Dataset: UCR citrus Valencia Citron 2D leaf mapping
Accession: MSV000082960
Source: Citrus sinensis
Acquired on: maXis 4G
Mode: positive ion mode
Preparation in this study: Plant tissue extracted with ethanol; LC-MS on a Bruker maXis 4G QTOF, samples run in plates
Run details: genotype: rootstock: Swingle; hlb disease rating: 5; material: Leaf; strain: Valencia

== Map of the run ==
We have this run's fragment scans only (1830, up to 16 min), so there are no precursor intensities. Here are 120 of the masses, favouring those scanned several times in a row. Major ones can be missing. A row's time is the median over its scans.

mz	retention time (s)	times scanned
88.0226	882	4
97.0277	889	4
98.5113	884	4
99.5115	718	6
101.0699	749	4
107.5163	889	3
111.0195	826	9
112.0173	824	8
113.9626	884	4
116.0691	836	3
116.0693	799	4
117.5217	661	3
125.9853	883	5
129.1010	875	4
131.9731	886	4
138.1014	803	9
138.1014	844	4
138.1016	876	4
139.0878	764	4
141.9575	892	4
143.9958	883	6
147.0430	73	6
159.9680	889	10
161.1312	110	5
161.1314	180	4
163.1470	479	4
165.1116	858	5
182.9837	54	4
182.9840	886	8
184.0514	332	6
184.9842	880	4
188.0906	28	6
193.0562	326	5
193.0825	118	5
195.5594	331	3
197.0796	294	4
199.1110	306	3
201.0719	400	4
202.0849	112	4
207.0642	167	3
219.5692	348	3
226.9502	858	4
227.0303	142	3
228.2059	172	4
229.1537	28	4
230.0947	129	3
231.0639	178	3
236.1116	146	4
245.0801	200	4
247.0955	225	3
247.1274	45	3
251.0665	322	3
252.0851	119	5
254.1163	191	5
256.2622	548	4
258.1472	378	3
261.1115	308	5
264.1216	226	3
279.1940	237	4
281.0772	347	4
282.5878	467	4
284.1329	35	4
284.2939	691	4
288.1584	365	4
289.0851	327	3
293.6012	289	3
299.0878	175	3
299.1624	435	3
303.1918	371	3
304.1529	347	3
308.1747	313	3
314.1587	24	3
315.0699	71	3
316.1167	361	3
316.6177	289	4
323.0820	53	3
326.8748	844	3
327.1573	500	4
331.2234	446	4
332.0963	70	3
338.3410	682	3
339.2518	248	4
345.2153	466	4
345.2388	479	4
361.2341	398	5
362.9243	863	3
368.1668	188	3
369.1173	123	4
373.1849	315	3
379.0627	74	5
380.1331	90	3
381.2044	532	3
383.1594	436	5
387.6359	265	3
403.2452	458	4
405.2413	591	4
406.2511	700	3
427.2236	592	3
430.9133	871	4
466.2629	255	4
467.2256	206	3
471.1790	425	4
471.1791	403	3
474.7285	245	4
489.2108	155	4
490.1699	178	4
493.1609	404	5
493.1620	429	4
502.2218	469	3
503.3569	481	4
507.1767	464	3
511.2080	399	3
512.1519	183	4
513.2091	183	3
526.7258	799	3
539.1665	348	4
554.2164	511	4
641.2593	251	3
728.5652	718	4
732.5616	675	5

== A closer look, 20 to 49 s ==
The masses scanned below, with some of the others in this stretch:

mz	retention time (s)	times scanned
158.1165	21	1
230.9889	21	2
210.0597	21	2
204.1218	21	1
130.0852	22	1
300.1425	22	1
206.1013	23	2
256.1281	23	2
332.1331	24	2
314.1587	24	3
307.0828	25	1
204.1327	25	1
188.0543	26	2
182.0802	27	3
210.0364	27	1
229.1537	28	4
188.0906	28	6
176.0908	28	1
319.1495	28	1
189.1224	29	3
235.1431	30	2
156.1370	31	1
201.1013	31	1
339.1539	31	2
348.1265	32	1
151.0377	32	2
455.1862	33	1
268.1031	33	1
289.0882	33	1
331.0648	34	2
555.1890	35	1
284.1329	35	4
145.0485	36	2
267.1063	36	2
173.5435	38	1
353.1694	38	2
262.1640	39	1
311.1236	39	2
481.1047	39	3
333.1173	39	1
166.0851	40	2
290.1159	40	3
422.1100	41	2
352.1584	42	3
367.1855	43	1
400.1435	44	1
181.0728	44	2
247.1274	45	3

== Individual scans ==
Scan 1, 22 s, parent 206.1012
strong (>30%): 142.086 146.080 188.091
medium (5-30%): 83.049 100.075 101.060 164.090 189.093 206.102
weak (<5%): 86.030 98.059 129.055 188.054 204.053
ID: Composition C8H16NO5+; not identified further. Estimated probability 1.00.
Assigned peaks:
206.102 = C8H16NO5+ precursor
188.091 = C8H14NO4+
164.090 = C6H14NO4+
146.080 = C6H12NO3+
142.086 = C7H12NO2+
129.055 = C6H9O3+
101.060 = C5H9O2+
100.075 = C5H10NO+
83.049 = C5H7O+

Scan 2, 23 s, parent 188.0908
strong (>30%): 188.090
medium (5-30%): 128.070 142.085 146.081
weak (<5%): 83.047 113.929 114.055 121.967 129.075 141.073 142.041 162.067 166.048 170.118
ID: Likely formula C8H13NO4 ([M+H]+, ion C8H14NO4+). Estimated probability 0.96.
Assigned peaks:
188.090 = C8H14NO4+ precursor
146.081 = C6H12NO3+
142.085 = C7H12NO2+
128.070 = C6H10NO2+
114.055 = C5H8NO2+

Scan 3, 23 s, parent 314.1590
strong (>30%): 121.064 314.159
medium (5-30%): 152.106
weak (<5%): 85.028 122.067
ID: Likely formula C15H23NO6 ([M+H]+, ion C15H24NO6+). Estimated probability 0.99.
Assigned peaks:
314.159 = C15H24NO6+ precursor
152.106 = C9H14NO+
121.064 = C8H9O+
Possible structures for C15H23NO6 [M+H]+ (probability):
CNCCc1ccc(OC2OC(CO)C(O)C(O)C2O)cc1 (in silico), p=23%
not listed, p=77%

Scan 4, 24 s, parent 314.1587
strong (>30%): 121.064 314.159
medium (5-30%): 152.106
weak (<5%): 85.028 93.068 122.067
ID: Likely formula C15H23NO6 ([M+H]+, ion C15H24NO6+). Estimated probability 0.99.
Assigned peaks:
314.159 = C15H24NO6+ precursor
152.106 = C9H14NO+
121.064 = C8H9O+
Possible structures for C15H23NO6 [M+H]+ (probability):
CNCCc1ccc(OC2OC(CO)C(O)C(O)C2O)cc1 (in silico), p=23%
not listed, p=77%

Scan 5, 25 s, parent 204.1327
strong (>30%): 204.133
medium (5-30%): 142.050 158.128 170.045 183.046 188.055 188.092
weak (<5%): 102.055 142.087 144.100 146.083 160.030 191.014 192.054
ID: Best ion formula, uncertain: C8H18N3O3+. The call may need more than this one scan.

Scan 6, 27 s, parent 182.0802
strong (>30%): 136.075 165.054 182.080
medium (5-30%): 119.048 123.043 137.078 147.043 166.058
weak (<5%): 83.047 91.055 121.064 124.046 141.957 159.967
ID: [M+H]+, C9H11NO3, NC(Cc1ccc(O)cc1)C(=O)O, Tyrosine [level 2].
Assigned peaks:
182.080 = C9H12NO3+ precursor
165.054 = C9H9O3+
147.043 = C9H7O2+
136.075 = C8H10NO+
123.043 = C7H7O2+
121.064 = C8H9O+
119.048 = C8H7O+
91.055 = C7H7+

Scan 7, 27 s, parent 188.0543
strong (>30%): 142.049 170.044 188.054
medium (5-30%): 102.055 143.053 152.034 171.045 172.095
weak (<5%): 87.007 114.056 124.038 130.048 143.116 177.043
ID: Composition C7H10NO5+; not identified further. Estimated probability 1.00.
Assigned peaks:
188.054 = C7H10NO5+ precursor
170.044 = C7H8NO4+
152.034 = C7H6NO3+
142.049 = C6H8NO3+
130.048 = C5H8NO3+
124.038 = C6H6NO2+
102.055 = C4H8NO2+

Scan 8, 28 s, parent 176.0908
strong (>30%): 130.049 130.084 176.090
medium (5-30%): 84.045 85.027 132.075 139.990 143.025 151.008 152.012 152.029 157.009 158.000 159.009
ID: Likely formula C7H13NO4 ([M+H]+, ion C7H14NO4+). Estimated probability 0.97. Class: Carboxylic acids and derivatives.
Assigned peaks:
176.090 = C7H14NO4+ precursor
130.084 = C6H12NO2+
130.049 = C5H8NO3+
85.027 = C4H5O2+
84.045 = C4H6NO+
Possible structures for C7H13NO4 [M+H]+ (probability):
Poly(gamma-ethyl L-glutamate), CCOC(=O)CCC(N)C(=O)O, p=46%
not listed, p=54%

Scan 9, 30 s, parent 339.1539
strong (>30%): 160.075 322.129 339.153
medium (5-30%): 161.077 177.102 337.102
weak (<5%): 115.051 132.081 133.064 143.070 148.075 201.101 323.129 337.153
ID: Likely formula C16H22N2O6 ([M+H]+, ion C16H23N2O6+). Estimated probability 0.98.
Assigned peaks:
339.153 = C16H23N2O6+ precursor
322.129 = C16H20NO6+
177.102 = C10H13N2O+
160.075 = C10H10NO+
Possible structures for C16H22N2O6 [M+H]+ (probability):
NCCc1c[nH]c2ccc(OC3OC(CO)C(O)C(O)C3O)cc12 (in silico), p=9%
NCCc1cn(C2CC(O)C(O)C(O)(CO)O2)c2ccc(O)cc12, p=3%
NCCc1c[nH]c2cc(OC3OC(CO)C(O)C(O)C3O)ccc12 (in silico), p=3%
not listed, p=85%

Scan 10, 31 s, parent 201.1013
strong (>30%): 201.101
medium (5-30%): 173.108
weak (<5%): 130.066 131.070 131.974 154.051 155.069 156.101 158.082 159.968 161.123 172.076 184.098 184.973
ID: Best ion formula, uncertain: C12H13N2O+.

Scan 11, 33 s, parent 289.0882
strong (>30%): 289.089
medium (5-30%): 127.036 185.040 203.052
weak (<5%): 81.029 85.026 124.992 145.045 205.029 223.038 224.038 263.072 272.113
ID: Likely formula C10H18O8 ([M+Na]+, ion C10H18NaO8+). Estimated probability 0.99. Class: Organooxygen compounds.
Assigned peaks:
289.089 = C10H18NaO8+ precursor
205.029 = C5H10NaO7+
185.040 = C6H10NaO5+
127.036 = C4H8NaO3+
Possible structures for C10H18O8 [M+Na]+ (probability):
CC(C)(OC1OC(CO)C(O)C(O)C1O)C(=O)O, p=46%
CC(C)(O)C(=O)OC1OC(CO)C(O)C(O)C1O (in silico), p=4%
not listed, p=50%

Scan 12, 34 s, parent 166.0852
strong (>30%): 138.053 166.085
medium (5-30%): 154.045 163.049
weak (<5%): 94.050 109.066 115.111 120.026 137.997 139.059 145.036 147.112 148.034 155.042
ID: Likely formula C9H11NO2 ([M+H]+, ion C9H12NO2+). Estimated probability 0.94.
Assigned peaks:
166.085 = C9H12NO2+ precursor
138.053 = C7H8NO2+
Possible structures (probability):
Ethyl 3-aminobenzoate, CCOC(=O)c1cccc(N)c1 as [M+H]+, p=20%
benzocaine, CCOC(=O)c1ccc(N)cc1 as [M+H]+, p=8%
ethyl 2-pyridin-1-ium-1-ylacetate, CCOC(=O)C[n+]1ccccc1 as [M]+, p=8%
not listed, p=64%

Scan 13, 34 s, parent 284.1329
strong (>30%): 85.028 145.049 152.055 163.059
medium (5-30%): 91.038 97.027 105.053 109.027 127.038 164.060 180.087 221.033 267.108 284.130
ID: Appears at about the same time as scan 11, and the two masses fit one molecule, C10H18O8, as [M+Na]+ there and [M+NH4]+ here. That would make the ion C10H22NO8+.
Assigned peaks:
284.130 = C10H22NO8+ precursor
163.059 = C6H11O5+
152.055 = C4H10NO5+
145.049 = C6H9O4+
127.038 = C6H7O3+
109.027 = C6H5O2+
105.053 = C4H9O3+
97.027 = C5H5O2+
91.038 = C3H7O3+
85.028 = C4H5O2+

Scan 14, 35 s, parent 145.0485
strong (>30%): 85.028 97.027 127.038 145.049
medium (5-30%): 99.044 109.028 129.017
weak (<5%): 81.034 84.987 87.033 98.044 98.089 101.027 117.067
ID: Composition C6H9O4+; not identified further. Estimated probability 1.00.
Assigned peaks:
145.049 = C6H9O4+ precursor
129.017 = C5H5O4+
127.038 = C6H7O3+
109.028 = C6H5O2+
99.044 = C5H7O2+
97.027 = C5H5O2+
85.028 = C4H5O2+
81.034 = C5H5O+

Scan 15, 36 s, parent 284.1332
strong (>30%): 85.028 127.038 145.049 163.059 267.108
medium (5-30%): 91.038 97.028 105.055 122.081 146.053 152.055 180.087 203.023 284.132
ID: Elutes with scan 11, and the two masses fit one molecule, C10H18O8, as [M+Na]+ there and [M+NH4]+ here. That would make the ion C10H22NO8+.
Assigned peaks:
284.132 = C10H22NO8+ precursor
267.108 = C10H19O8+
180.087 = C6H14NO5+
163.059 = C6H11O5+
152.055 = C4H10NO5+
145.049 = C6H9O4+
127.038 = C6H7O3+
105.055 = C4H9O3+
97.028 = C5H5O2+
91.038 = C3H7O3+
85.028 = C4H5O2+

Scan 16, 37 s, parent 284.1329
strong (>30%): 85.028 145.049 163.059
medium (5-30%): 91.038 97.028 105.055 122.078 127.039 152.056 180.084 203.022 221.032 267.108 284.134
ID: Elutes with scan 11, and the two masses fit one molecule, C10H18O8, as [M+Na]+ there and [M+NH4]+ here. The ion is then C10H22NO8+.
Assigned peaks:
284.134 = C10H22NO8+ precursor
267.108 = C10H19O8+
180.084 = C6H14NO5+
163.059 = C6H11O5+
145.049 = C6H9O4+
127.039 = C6H7O3+
105.055 = C4H9O3+
97.028 = C5H5O2+
91.038 = C3H7O3+
85.028 = C4H5O2+

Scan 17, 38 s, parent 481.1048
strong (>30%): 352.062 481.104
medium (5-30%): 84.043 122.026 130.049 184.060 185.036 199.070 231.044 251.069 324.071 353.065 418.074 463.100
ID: Mass differences fit C5H7NO3 to 352.062. Fragments with one fitting formula: 130.049 C5H8NO3+. Ranked ion formulas (unconfirmed): C20H21N2O12+, score 0.13.

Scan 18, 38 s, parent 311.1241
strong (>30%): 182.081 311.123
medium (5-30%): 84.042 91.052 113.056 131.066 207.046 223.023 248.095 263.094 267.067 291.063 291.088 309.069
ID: Mass differences fit C5H7NO3 to 182.081.

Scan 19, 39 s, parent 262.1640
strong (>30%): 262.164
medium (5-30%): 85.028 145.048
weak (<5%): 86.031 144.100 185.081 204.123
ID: Fragments are those of a acylcarnitine. Mass fits CAR 5:0;O, C12H23NO5, as [M+H]+.
Assigned peaks:
262.164 = C12H24NO5+ precursor
204.123 = C9H18NO4+
185.081 = C9H13O4+
145.048 = C6H9O4+
144.100 = C7H14NO2+
85.028 = C4H5O2+

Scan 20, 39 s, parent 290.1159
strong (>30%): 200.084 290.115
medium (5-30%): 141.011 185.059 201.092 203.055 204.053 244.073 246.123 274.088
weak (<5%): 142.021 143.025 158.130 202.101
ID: Mass differences fit C2H6O to 244.073. Ranked ion formulas (unconfirmed): C11H20N3O4S+, score 0.11.

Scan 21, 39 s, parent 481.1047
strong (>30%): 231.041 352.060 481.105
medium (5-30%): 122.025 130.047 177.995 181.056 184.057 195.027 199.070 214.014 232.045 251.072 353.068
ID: Mass differences fit C5H7NO3 to 352.060.

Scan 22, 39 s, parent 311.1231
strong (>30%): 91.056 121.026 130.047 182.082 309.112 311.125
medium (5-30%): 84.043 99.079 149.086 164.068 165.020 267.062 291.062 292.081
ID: Mass differences fit C5H7NO3 to 182.082.

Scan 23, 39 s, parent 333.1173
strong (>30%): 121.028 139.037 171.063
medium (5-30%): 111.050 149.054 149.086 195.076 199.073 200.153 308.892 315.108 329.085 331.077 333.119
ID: Mass differences fit C6H10O5 to 171.063. Ranked ion formulas (unconfirmed): C15H17N4O5+, score 0.46.

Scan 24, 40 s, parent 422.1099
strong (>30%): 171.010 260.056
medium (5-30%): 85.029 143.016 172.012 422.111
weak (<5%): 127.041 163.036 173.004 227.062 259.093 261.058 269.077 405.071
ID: Likely formula C16H23NO10S ([M+H]+, ion C16H24NO10S+). Estimated probability 0.91.
Assigned peaks:
260.056 = C10H14NO5S+
171.010 = C7H7O3S+
143.016 = C6H7O2S+
85.029 = C4H5O2+

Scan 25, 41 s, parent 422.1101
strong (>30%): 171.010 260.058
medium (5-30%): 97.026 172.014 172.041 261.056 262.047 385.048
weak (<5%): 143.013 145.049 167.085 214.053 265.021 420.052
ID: Likely formula C16H23NO10S ([M+H]+, ion C16H24NO10S+). Estimated probability 0.89.
Assigned peaks:
265.021 = C5H13O10S+
261.056 = C14H13O3S+
172.041 = C7H10NO2S+
171.010 = C7H7O3S+
167.085 = C13H11+

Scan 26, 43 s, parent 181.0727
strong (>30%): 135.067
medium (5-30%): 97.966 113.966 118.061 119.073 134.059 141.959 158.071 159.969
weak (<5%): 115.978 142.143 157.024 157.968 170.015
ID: Best ion formula, uncertain: C7H9N4O2+. The call may need more than this one scan. Estimated probability 0.61.
Assigned peaks:
135.067 = C6H7N4+
Possible structures for C7H8N4O2 [M+H]+ (probability):
Theophylline, Cn1c(=O)c2[nH]cnc2n(C)c1=O, p=47%
not listed, p=53%

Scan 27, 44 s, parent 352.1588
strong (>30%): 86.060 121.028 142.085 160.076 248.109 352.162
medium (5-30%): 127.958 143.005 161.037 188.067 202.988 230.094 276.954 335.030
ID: Fragments with one fitting formula: 86.060 C4H8NO+.

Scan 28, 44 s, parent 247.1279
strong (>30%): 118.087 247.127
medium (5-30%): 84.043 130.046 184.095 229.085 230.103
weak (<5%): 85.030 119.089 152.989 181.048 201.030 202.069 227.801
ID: Likely formula C10H18N2O5 ([M+H]+, ion C10H19N2O5+). This scan alone may not settle the call. Estimated probability 0.77.
Assigned peaks:
247.127 = C10H19N2O5+ precursor
202.069 = C8H12NO5+
184.095 = C9H14NO3+
118.087 = C5H12NO2+
84.043 = C4H6NO+
Possible structures for C10H18N2O5 [M+H]+ (probability):
gamma-glutamylvaline, CC(C)C(NC(=O)CCC(N)C(=O)O)C(=O)O, p=31%
2-amino-5-[[(1S)-1-carboxybutyl]amino]-5-oxopentanoic acid, CCCC(NC(=O)CCC(N)C(=O)O)C(=O)O, p=15%
not listed, p=54%

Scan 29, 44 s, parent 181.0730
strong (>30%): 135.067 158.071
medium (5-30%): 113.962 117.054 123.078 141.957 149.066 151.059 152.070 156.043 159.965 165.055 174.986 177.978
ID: Mass differences fit CH2O2 to 135.067.

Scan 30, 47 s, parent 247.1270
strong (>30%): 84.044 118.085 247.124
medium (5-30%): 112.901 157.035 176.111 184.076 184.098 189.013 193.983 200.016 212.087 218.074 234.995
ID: Mass differences fit C5H7NO3 to 118.085. Fragments with one fitting formula: 118.085 C5H12NO2+, 84.044 C4H6NO+. Possible markers: 84.044 (glutamate or glutamine fragment).

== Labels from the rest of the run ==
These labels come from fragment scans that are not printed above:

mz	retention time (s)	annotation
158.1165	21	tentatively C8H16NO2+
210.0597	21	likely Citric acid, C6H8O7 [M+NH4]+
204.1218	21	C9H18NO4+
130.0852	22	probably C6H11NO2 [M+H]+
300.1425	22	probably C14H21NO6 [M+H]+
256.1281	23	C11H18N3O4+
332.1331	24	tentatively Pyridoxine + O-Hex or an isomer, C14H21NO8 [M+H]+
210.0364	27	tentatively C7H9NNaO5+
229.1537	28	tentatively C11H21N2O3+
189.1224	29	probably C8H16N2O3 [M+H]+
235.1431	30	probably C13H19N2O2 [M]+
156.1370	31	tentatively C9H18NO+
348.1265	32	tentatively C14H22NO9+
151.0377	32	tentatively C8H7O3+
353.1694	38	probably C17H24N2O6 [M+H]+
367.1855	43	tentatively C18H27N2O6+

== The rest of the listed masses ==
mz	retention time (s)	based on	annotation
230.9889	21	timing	probably [M+K]+ of the molecule that gives 210.0597 (likely Citric acid)
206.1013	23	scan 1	C8H16NO5+
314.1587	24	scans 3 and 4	probably C15H23NO6 [M+H]+
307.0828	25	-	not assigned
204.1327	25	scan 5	tentatively C8H18N3O3+
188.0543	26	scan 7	C7H10NO5+
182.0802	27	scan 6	putatively Tyrosine, C9H11NO3 [M+H]+
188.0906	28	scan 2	probably C8H13NO4 [M+H]+
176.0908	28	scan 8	probably C7H13NO4 [M+H]+
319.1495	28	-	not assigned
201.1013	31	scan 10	tentatively C12H13N2O+
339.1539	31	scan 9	probably C16H22N2O6 [M+H]+
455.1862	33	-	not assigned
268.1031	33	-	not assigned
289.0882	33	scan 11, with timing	probably [M+Na]+ of the molecule that gives 284.1329 (C10H18O8)
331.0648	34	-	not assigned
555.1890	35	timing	probably [2M+Na]+ of the molecule that gives 284.1329 (C10H18O8)
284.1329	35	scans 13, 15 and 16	probably C10H18O8 [M+NH4]+
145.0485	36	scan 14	C6H9O4+
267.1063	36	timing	probably [M+H]+ of the molecule that gives 284.1329 (C10H18O8)
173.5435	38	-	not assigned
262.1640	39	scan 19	CAR 5:0;O, C12H23NO5 [M+H]+
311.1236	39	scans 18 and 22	not assigned
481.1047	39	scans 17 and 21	not assigned
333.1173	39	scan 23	not assigned
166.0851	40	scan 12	probably C9H11NO2 [M+H]+
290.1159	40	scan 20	not assigned
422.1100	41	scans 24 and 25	probably C16H23NO10S [M+H]+
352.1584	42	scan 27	not assigned
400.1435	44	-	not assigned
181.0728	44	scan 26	tentatively C7H9N4O2+
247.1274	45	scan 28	probably C10H18N2O5 [M+H]+

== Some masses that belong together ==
- At 21 s, 2 masses probably come from one molecule, likely Citric acid (C6H8O7): 210.0597 [M+NH4]+ and 230.9889 [M+K]+.
- At 35 s, 4 masses probably come from one molecule, C10H18O8: 284.1329 [M+NH4]+, 267.1063 [M+H]+, 289.0882 [M+Na]+ and 555.1890 [2M+Na]+.